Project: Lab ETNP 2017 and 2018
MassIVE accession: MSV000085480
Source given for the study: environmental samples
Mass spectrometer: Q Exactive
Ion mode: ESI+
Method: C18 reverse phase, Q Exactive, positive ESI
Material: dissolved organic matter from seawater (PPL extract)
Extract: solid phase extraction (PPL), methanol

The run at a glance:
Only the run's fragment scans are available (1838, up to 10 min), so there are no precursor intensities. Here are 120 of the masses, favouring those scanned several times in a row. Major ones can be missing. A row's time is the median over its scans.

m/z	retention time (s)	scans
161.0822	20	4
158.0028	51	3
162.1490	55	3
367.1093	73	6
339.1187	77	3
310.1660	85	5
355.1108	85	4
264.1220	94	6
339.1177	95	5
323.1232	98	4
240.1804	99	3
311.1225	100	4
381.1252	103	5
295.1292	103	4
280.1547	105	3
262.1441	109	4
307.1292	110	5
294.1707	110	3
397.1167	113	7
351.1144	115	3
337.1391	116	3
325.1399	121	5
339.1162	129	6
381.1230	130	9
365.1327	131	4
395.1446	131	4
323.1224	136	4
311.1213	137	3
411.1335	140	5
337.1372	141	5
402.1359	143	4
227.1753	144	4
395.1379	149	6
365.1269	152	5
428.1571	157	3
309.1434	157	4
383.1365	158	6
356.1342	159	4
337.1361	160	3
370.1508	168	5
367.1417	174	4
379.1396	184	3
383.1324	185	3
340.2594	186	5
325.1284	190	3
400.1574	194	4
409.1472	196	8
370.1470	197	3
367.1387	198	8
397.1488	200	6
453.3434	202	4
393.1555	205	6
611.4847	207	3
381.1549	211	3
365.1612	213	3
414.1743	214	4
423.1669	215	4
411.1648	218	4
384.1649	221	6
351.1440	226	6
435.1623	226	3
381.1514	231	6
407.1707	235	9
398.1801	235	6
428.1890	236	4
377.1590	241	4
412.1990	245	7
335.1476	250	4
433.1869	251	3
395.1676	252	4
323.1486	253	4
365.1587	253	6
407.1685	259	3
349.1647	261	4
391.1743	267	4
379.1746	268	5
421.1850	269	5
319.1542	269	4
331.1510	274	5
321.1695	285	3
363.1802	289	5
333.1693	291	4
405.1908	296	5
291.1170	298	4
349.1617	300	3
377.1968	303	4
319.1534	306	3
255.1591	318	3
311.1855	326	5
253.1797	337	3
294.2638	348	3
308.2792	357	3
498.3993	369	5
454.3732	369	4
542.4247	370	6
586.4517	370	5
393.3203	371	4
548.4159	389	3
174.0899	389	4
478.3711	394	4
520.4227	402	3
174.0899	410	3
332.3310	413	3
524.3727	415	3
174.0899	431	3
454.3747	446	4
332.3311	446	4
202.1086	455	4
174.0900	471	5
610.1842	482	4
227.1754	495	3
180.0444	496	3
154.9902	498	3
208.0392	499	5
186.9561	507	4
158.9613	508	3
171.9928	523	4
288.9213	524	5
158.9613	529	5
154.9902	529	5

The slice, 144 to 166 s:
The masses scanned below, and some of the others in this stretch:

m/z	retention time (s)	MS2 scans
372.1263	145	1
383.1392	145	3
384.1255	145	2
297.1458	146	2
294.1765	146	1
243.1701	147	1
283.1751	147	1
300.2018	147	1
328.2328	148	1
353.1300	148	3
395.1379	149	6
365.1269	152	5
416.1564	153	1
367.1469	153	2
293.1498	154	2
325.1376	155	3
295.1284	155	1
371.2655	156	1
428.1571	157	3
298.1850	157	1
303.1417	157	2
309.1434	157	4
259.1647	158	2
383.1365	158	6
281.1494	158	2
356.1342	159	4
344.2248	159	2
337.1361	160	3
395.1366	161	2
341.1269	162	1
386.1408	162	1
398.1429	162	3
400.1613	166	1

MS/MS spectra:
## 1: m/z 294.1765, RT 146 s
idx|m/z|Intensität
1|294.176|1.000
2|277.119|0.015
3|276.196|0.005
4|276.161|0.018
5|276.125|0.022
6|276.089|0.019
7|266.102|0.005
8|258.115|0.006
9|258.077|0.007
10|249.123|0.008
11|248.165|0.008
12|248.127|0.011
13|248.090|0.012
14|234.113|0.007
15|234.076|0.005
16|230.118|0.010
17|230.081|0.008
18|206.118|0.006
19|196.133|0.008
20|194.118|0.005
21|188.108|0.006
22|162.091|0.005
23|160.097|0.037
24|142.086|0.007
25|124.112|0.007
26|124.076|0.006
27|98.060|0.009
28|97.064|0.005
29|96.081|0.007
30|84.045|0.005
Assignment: Small ions: 84.045 C4H6NO+. No formula scored well. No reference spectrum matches.

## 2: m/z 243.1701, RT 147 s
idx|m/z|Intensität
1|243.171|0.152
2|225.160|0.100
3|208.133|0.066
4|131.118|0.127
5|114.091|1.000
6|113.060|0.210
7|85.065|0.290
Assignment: Likely formula C12H22N2O3 ([M+H]+, ion C12H23N2O3+). Confidence 0.97.
Peak assignments: m/z 85.065 C5H9O+ (C7H14N2O2 lost); m/z 113.060 C6H9O2+ (C6H14N2O lost); m/z 114.091 C6H12NO+ (C6H11NO2 lost); m/z 131.118 C6H15N2O+ (C6H8O2 lost); m/z 208.133 C12H18NO2+ (H2O + NH3 lost); m/z 225.160 C12H21N2O2+ (H2O lost); m/z 243.171 C12H23N2O3+ precursor
Candidates for C12H22N2O3 [M+H]+, with the chance of each: 0.16 CC(=O)CCCC(=O)NCCCCCC(N)=O (in silico); 0.03 CC(=O)CCCC(=O)NCCCCNC(C)=O (in silico); 0.81 not listed

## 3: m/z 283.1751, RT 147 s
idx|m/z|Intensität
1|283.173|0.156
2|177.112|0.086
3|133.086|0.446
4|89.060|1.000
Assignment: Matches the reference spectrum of Hexaethylene glycol. Formula C12H26O7, ion [M+H]+, structure OCCOCCOCCOCCOCCOCCO. Compound class: Organic oxygen compounds / Organooxygen compounds.
Peak assignments: m/z 89.060 C4H9O2+ (*CCOCCO); m/z 133.086 C6H13O3+ (*CCOCCOCCO); m/z 177.112 C8H17O4+ (*CCOCCOCCOCCO); m/z 283.173 C12H27O7+ precursor

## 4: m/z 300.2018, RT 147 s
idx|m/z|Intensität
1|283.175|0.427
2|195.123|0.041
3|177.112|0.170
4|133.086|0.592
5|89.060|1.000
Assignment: Comes out with scan 3, and together they fit one molecule, C12H26O7, as [M+H]+ there and [M+NH4]+ here. Best structure, with high confidence: Hexaethylene glycol, OCCOCCOCCOCCOCCOCCO (C12H26O7, [M+NH4]+). Confidence 0.95. Class: Organooxygen compounds.
Peak assignments: m/z 89.060 C4H9O2+ (*CCOCCO); m/z 133.086 C6H13O3+ (*CCOCCOCCO); m/z 195.123 C8H19O5+ (*OCCOCCOCCOCCO); m/z 283.175 C12H27O7+ (NH3 lost)
Candidates for C12H26O7 [M+NH4]+, with the chance of each: 0.95 Hexaethylene glycol, OCCOCCOCCOCCOCCOCCO; 0.05 not listed

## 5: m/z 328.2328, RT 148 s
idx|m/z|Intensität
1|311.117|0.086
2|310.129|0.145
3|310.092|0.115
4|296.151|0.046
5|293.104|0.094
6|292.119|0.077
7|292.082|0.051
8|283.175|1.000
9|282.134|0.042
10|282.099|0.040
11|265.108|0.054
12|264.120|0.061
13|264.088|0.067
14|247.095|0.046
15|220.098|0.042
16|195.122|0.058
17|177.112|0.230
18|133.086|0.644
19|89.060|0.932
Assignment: Likely formula C14H30O7 ([M+NH4]+, ion C14H34NO7+). Confidence 0.97. Class: Organooxygen compounds.
Peak assignments: m/z 89.060 C4H9O2+; m/z 133.086 C6H13O3+; m/z 177.112 C8H17O4+; m/z 195.122 C8H19O5+ (C6H15NO2 lost); m/z 283.175 C12H27O7+ (C2H7N lost)

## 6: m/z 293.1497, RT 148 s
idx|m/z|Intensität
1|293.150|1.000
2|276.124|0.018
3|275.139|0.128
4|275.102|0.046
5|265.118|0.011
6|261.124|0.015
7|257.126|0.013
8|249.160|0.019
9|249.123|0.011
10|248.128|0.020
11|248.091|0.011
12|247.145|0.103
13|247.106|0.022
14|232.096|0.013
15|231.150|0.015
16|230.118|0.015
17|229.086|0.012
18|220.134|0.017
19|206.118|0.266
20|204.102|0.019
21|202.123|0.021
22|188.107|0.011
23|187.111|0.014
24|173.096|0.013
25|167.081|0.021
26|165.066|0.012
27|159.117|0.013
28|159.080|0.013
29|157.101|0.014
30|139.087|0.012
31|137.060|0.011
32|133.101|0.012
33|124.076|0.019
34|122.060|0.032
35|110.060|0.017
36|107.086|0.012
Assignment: Ion formula C15H21N2O4+; adduct and structure open. Confidence 0.99.
Peak assignments: m/z 107.086 C8H11+ (C7H10N2O4 lost); m/z 110.060 C6H8NO+ (C9H13NO3 lost); m/z 122.060 C7H8NO+ (C8H13NO3 lost); m/z 124.076 C7H10NO+ (C8H11NO3 lost); m/z 133.101 C10H13+ (C5H8N2O4 lost); m/z 137.060 C8H9O2+ (C7H12N2O2 lost); m/z 139.087 C7H11N2O+ (C8H10O3 lost); m/z 157.101 C12H13+ (C3H8N2O4 lost); m/z 159.080 C11H11O+ (C4H10N2O3 lost); m/z 159.117 C12H15+ (C3H6N2O4 lost); m/z 165.066 C8H9N2O2+ (C7H12O2 lost); m/z 167.081 C8H11N2O2+ (C7H10O2 lost); m/z 173.096 C12H13O+ (C3H8N2O3 lost); m/z 187.111 C13H15O+ (C2H6N2O3 lost); m/z 188.107 C12H14NO+ (C3H7NO3 lost); m/z 202.123 C13H16NO+ (C2H5NO3 lost); m/z 204.102 C12H14NO2+ (C3H7NO2 lost); m/z 206.118 C12H16NO2+ (C3H5NO2 lost); m/z 220.134 C13H18NO2+ (C2H3NO2 lost); m/z 229.086 C14H13O3+; m/z 230.118 C14H16NO2+ (CH5NO2 lost); m/z 232.096 C13H14NO3+ (C2H7NO lost); m/z 247.145 C14H19N2O2+ (CH2O2 lost); m/z 248.091 C13H14NO4+ (C2H7N lost); m/z 248.128 C14H18NO3+ (CH3NO lost); m/z 249.123 C13H17N2O3+ (C2H4O lost); m/z 249.160 C14H21N2O2+ (CO2 lost); m/z 261.124 C14H17N2O3+ (CH4O lost); m/z 265.118 C13H17N2O4+ (C2H4 lost); m/z 275.139 C15H19N2O3+ (H2O lost); m/z 293.150 C15H21N2O4+ precursor

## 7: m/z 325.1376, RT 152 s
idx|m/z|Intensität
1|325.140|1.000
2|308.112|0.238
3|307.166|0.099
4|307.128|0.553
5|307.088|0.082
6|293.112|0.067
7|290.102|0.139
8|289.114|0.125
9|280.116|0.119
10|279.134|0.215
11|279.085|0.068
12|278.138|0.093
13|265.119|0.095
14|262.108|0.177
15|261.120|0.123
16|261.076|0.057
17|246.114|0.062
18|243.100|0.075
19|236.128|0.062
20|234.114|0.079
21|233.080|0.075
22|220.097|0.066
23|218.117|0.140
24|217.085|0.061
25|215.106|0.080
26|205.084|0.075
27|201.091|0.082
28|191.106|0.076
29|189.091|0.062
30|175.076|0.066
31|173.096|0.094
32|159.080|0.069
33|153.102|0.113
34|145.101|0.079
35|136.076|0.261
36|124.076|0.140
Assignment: Ion formula C15H21N2O6+; adduct and structure open. Confidence 0.99.
Peak assignments: m/z 124.076 C7H10NO+; m/z 136.076 C8H10NO+ (C7H11NO5 lost); m/z 145.101 C11H13+ (C4H8N2O6 lost); m/z 153.102 C8H13N2O+ (C7H8O5 lost); m/z 159.080 C11H11O+ (C4H10N2O5 lost); m/z 173.096 C12H13O+ (C3H8N2O5 lost); m/z 175.076 C11H11O2+ (C4H10N2O4 lost); m/z 189.091 C12H13O2+ (C3H8N2O4 lost); m/z 191.106 C12H15O2+ (C3H6N2O4 lost); m/z 201.091 C13H13O2+ (C2H8N2O4 lost); m/z 215.106 C14H15O2+ (CH6N2O4 lost); m/z 217.085 C13H13O3+ (C2H8N2O3 lost); m/z 218.117 C13H16NO2+ (C2H5NO4 lost); m/z 220.097 C12H14NO3+ (C3H7NO3 lost); m/z 233.080 C13H13O4+ (C2H8N2O2 lost); m/z 236.128 C13H18NO3+ (C2H3NO3 lost); m/z 261.076 C14H13O5+; m/z 262.108 C14H16NO4+ (CH5NO2 lost); m/z 265.119 C13H17N2O4+ (C2H4O2 lost); m/z 279.085 C14H15O6+ (CH6N2 lost); m/z 279.134 C14H19N2O4+ (CH2O2 lost); m/z 290.102 C15H16NO5+ (H2O + NH3 lost); m/z 293.112 C14H17N2O5+ (CH4O lost); m/z 307.128 C15H19N2O5+ (H2O lost); m/z 308.112 C15H18NO6+ (NH3 lost); m/z 325.140 C15H21N2O6+ precursor

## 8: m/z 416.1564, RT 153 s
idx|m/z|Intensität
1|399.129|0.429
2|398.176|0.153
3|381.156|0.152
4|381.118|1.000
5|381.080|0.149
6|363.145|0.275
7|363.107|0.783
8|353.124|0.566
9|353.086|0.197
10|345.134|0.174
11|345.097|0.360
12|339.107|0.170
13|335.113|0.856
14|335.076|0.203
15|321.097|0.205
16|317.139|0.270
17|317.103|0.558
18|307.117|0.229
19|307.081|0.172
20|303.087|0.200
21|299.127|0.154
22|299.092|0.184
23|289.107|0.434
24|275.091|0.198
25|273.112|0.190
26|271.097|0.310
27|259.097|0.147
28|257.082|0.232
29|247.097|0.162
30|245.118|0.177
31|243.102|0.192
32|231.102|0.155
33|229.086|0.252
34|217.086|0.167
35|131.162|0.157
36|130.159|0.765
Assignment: Ion formula C18H26NO10+; adduct and structure open. Confidence 0.99.
Peak assignments: m/z 217.086 C13H13O3+ (C5H13NO7 lost); m/z 231.102 C14H15O3+ (C4H11NO7 lost); m/z 243.102 C15H15O3+; m/z 245.118 C15H17O3+ (C3H9NO7 lost); m/z 247.097 C14H15O4+ (C4H11NO6 lost); m/z 257.082 C15H13O4+; m/z 259.097 C15H15O4+; m/z 271.097 C16H15O4+; m/z 273.112 C16H17O4+; m/z 275.091 C15H15O5+; m/z 289.107 C16H17O5+; m/z 299.092 C17H15O5+; m/z 303.087 C16H15O6+; m/z 307.081 C15H15O7+; m/z 307.117 C16H19O6+ (C2H7NO4 lost); m/z 317.103 C17H17O6+; m/z 321.097 C16H17O7+; m/z 335.076 C16H15O8+; m/z 335.113 C17H19O7+; m/z 339.107 C16H19O8+ (C2H7NO2 lost); m/z 345.097 C18H17O7+; m/z 353.086 C16H17O9+; m/z 353.124 C17H21O8+ (CH5NO2 lost); m/z 363.107 C18H19O8+ (2 H2O + NH3 lost); m/z 381.118 C18H21O9+ (H2O + NH3 lost); m/z 399.129 C18H23O10+ (NH3 lost)

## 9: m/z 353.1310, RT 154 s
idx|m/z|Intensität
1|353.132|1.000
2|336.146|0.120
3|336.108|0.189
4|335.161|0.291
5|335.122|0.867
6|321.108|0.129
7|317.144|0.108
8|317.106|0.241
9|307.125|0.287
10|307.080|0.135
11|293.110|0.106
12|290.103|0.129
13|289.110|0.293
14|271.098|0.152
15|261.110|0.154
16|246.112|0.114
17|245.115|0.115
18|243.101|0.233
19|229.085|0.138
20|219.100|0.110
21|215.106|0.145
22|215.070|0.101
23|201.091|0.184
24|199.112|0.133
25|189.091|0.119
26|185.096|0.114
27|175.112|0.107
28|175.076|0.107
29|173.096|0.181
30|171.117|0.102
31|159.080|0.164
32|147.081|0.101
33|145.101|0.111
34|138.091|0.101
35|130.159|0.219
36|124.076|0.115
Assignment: Likely metal adduct ion. Confidence 0.63.

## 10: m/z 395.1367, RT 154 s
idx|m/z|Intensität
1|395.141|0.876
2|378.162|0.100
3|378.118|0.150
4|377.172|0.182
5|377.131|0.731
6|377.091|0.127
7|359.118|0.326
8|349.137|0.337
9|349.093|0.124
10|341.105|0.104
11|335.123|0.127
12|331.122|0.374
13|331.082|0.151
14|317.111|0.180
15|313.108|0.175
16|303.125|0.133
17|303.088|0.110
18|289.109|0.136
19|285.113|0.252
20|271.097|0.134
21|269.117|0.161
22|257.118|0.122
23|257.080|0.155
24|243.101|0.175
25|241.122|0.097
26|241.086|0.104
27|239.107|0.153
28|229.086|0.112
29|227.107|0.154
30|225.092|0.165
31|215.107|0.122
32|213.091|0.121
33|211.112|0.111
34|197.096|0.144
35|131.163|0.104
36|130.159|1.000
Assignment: Precursor loses 3 H2O to 341.105. Small ions: 130.159 C8H20N+. No formula scored well. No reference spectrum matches.

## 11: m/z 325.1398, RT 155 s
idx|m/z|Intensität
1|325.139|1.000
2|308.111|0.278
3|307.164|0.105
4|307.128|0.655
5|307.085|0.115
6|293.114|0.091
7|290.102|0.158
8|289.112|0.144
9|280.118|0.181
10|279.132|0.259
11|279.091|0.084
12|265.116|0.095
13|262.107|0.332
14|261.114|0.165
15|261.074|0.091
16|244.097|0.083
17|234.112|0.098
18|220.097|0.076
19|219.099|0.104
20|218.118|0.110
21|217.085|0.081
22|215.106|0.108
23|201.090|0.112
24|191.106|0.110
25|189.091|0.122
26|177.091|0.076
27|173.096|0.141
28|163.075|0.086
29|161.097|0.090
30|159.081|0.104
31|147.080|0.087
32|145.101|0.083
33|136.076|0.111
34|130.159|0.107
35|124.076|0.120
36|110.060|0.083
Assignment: Ion formula C15H21N2O6+; adduct and structure open. Confidence 1.00.
Peak assignments: m/z 110.060 C6H8NO+; m/z 124.076 C7H10NO+; m/z 136.076 C8H10NO+ (C7H11NO5 lost); m/z 145.101 C11H13+ (C4H8N2O6 lost); m/z 147.080 C10H11O+ (C5H10N2O5 lost); m/z 159.081 C11H11O+ (C4H10N2O5 lost); m/z 161.097 C11H13O+ (C4H8N2O5 lost); m/z 163.075 C10H11O2+ (C5H10N2O4 lost); m/z 173.096 C12H13O+ (C3H8N2O5 lost); m/z 177.091 C11H13O2+ (C4H8N2O4 lost); m/z 189.091 C12H13O2+ (C3H8N2O4 lost); m/z 191.106 C12H15O2+ (C3H6N2O4 lost); m/z 201.090 C13H13O2+ (C2H8N2O4 lost); m/z 215.106 C14H15O2+ (CH6N2O4 lost); m/z 218.118 C13H16NO2+ (C2H5NO4 lost); m/z 220.097 C12H14NO3+ (C3H7NO3 lost); m/z 234.112 C13H16NO3+ (C2H5NO3 lost); m/z 244.097 C14H14NO3+; m/z 262.107 C14H16NO4+ (CH5NO2 lost); m/z 280.118 C14H18NO5+ (CH3NO lost); m/z 290.102 C15H16NO5+ (H2O + NH3 lost); m/z 293.114 C14H17N2O5+ (CH4O lost); m/z 307.128 C15H19N2O5+ (H2O lost); m/z 325.139 C15H21N2O6+ precursor

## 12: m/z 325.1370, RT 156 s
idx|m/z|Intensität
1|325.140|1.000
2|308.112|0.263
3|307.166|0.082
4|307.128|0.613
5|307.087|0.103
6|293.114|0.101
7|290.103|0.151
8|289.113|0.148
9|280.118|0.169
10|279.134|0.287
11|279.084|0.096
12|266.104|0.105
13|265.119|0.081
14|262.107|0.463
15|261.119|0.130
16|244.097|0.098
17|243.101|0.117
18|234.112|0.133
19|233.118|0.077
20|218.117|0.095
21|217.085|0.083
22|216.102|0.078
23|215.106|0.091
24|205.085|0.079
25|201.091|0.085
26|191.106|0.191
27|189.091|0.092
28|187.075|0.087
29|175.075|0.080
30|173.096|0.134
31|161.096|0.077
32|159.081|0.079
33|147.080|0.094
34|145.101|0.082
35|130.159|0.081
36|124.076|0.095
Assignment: Precursor loses NH3 to 308.112. Small ions: 145.101 C11H13+, 130.159 C8H20N+, 124.076 C7H10NO+. No formula scored well. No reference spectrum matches.

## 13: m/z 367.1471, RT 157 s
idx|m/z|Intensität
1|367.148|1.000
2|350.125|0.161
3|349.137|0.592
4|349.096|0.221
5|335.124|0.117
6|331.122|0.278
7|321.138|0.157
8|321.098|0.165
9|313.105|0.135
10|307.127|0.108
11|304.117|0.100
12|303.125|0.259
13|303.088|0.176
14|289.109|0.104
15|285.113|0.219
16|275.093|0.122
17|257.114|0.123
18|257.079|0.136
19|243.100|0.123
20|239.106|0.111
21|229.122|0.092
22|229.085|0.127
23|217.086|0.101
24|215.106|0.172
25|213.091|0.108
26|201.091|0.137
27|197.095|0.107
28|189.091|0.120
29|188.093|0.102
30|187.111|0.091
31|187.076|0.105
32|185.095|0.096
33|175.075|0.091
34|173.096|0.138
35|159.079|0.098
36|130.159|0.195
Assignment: Precursor loses H2O to 349.137, C2H4O2 to 307.127. Small ions: 130.159 C8H20N+. No formula scored well. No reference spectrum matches.

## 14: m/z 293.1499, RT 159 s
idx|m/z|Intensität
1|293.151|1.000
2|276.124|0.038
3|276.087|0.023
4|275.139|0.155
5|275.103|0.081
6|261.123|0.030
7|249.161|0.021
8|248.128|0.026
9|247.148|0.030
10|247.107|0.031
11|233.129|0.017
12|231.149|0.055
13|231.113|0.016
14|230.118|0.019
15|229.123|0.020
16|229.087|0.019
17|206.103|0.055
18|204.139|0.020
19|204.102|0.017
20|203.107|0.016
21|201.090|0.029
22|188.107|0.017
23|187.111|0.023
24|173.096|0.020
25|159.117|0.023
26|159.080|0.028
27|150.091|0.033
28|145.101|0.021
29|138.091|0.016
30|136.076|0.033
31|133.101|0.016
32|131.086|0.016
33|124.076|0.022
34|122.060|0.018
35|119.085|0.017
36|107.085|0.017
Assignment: Ion formula C15H21N2O4+; adduct and structure open. Confidence 0.99.
Peak assignments: m/z 107.085 C8H11+ (C7H10N2O4 lost); m/z 119.085 C9H11+ (C6H10N2O4 lost); m/z 122.060 C7H8NO+ (C8H13NO3 lost); m/z 124.076 C7H10NO+ (C8H11NO3 lost); m/z 131.086 C10H11+ (C5H10N2O4 lost); m/z 133.101 C10H13+ (C5H8N2O4 lost); m/z 136.076 C8H10NO+ (C7H11NO3 lost); m/z 138.091 C8H12NO+ (C7H9NO3 lost); m/z 145.101 C11H13+ (C4H8N2O4 lost); m/z 150.091 C9H12NO+ (C6H9NO3 lost); m/z 159.080 C11H11O+ (C4H10N2O3 lost); m/z 159.117 C12H15+ (C3H6N2O4 lost); m/z 173.096 C12H13O+ (C3H8N2O3 lost); m/z 187.111 C13H15O+ (C2H6N2O3 lost); m/z 188.107 C12H14NO+ (C3H7NO3 lost); m/z 203.107 C13H15O2+ (C2H6N2O2 lost); m/z 204.102 C12H14NO2+ (C3H7NO2 lost); m/z 204.139 C13H18NO+ (C2H3NO3 lost); m/z 229.087 C14H13O3+; m/z 230.118 C14H16NO2+ (CH5NO2 lost); m/z 231.113 C13H15N2O2+ (C2H6O2 lost); m/z 231.149 C14H19N2O+ (CH2O3 lost); m/z 233.129 C13H17N2O2+ (C2H4O2 lost); m/z 247.107 C13H15N2O3+ (C2H6O lost); m/z 248.128 C14H18NO3+ (CH3NO lost); m/z 249.161 C14H21N2O2+ (CO2 lost); m/z 261.123 C14H17N2O3+ (CH4O lost); m/z 275.139 C15H19N2O3+ (H2O lost); m/z 276.124 C15H18NO4+ (NH3 lost); m/z 293.151 C15H21N2O4+ precursor

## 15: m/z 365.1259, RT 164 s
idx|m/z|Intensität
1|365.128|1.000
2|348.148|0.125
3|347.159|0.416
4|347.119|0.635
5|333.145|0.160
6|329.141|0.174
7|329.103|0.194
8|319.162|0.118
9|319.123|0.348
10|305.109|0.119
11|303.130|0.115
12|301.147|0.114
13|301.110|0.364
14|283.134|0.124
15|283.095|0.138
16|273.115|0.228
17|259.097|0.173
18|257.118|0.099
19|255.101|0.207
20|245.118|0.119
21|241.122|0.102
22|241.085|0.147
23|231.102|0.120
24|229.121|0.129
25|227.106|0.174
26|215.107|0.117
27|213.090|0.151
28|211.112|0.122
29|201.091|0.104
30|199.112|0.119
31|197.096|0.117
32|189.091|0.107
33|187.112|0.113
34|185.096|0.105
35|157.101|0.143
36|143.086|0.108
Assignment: Precursor loses CH2O2 + H2O to 301.110. Small ions: 157.101 C12H13+, 143.086 C11H11+. No formula scored well. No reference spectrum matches.

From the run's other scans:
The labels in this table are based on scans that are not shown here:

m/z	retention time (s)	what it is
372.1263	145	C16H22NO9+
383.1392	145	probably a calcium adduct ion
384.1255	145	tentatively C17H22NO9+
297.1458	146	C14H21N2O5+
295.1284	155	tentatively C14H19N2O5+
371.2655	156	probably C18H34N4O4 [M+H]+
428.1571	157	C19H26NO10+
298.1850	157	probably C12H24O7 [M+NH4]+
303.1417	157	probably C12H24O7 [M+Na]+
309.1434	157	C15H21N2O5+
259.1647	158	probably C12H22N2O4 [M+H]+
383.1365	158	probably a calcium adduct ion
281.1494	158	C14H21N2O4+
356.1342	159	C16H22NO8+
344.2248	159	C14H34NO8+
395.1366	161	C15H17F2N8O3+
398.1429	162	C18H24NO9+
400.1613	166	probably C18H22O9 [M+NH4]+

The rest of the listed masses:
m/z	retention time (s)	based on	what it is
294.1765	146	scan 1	unknown
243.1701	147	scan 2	probably C12H22N2O3 [M+H]+
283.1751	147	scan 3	putatively Hexaethylene glycol, C12H26O7 [M+H]+, usually a lab contaminant
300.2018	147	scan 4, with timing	probably [M+NH4]+ of the molecule that gives 283.1751 (putatively Hexaethylene glycol), usually a lab contaminant
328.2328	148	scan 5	probably C14H30O7 [M+NH4]+
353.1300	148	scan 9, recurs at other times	probably a metal adduct ion (perhaps background, or a peak's tail)
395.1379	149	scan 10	unknown
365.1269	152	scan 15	unknown
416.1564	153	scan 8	C18H26NO10+
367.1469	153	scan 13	unknown
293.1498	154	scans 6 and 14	C15H21N2O4+
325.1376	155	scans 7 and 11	C15H21N2O6+
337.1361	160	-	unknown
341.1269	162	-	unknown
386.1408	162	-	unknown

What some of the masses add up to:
- At 147 s, 2 masses probably come from one molecule, putatively Hexaethylene glycol (C12H26O7), usually a lab contaminant: 283.1751 [M+H]+ and 300.2018 [M+NH4]+.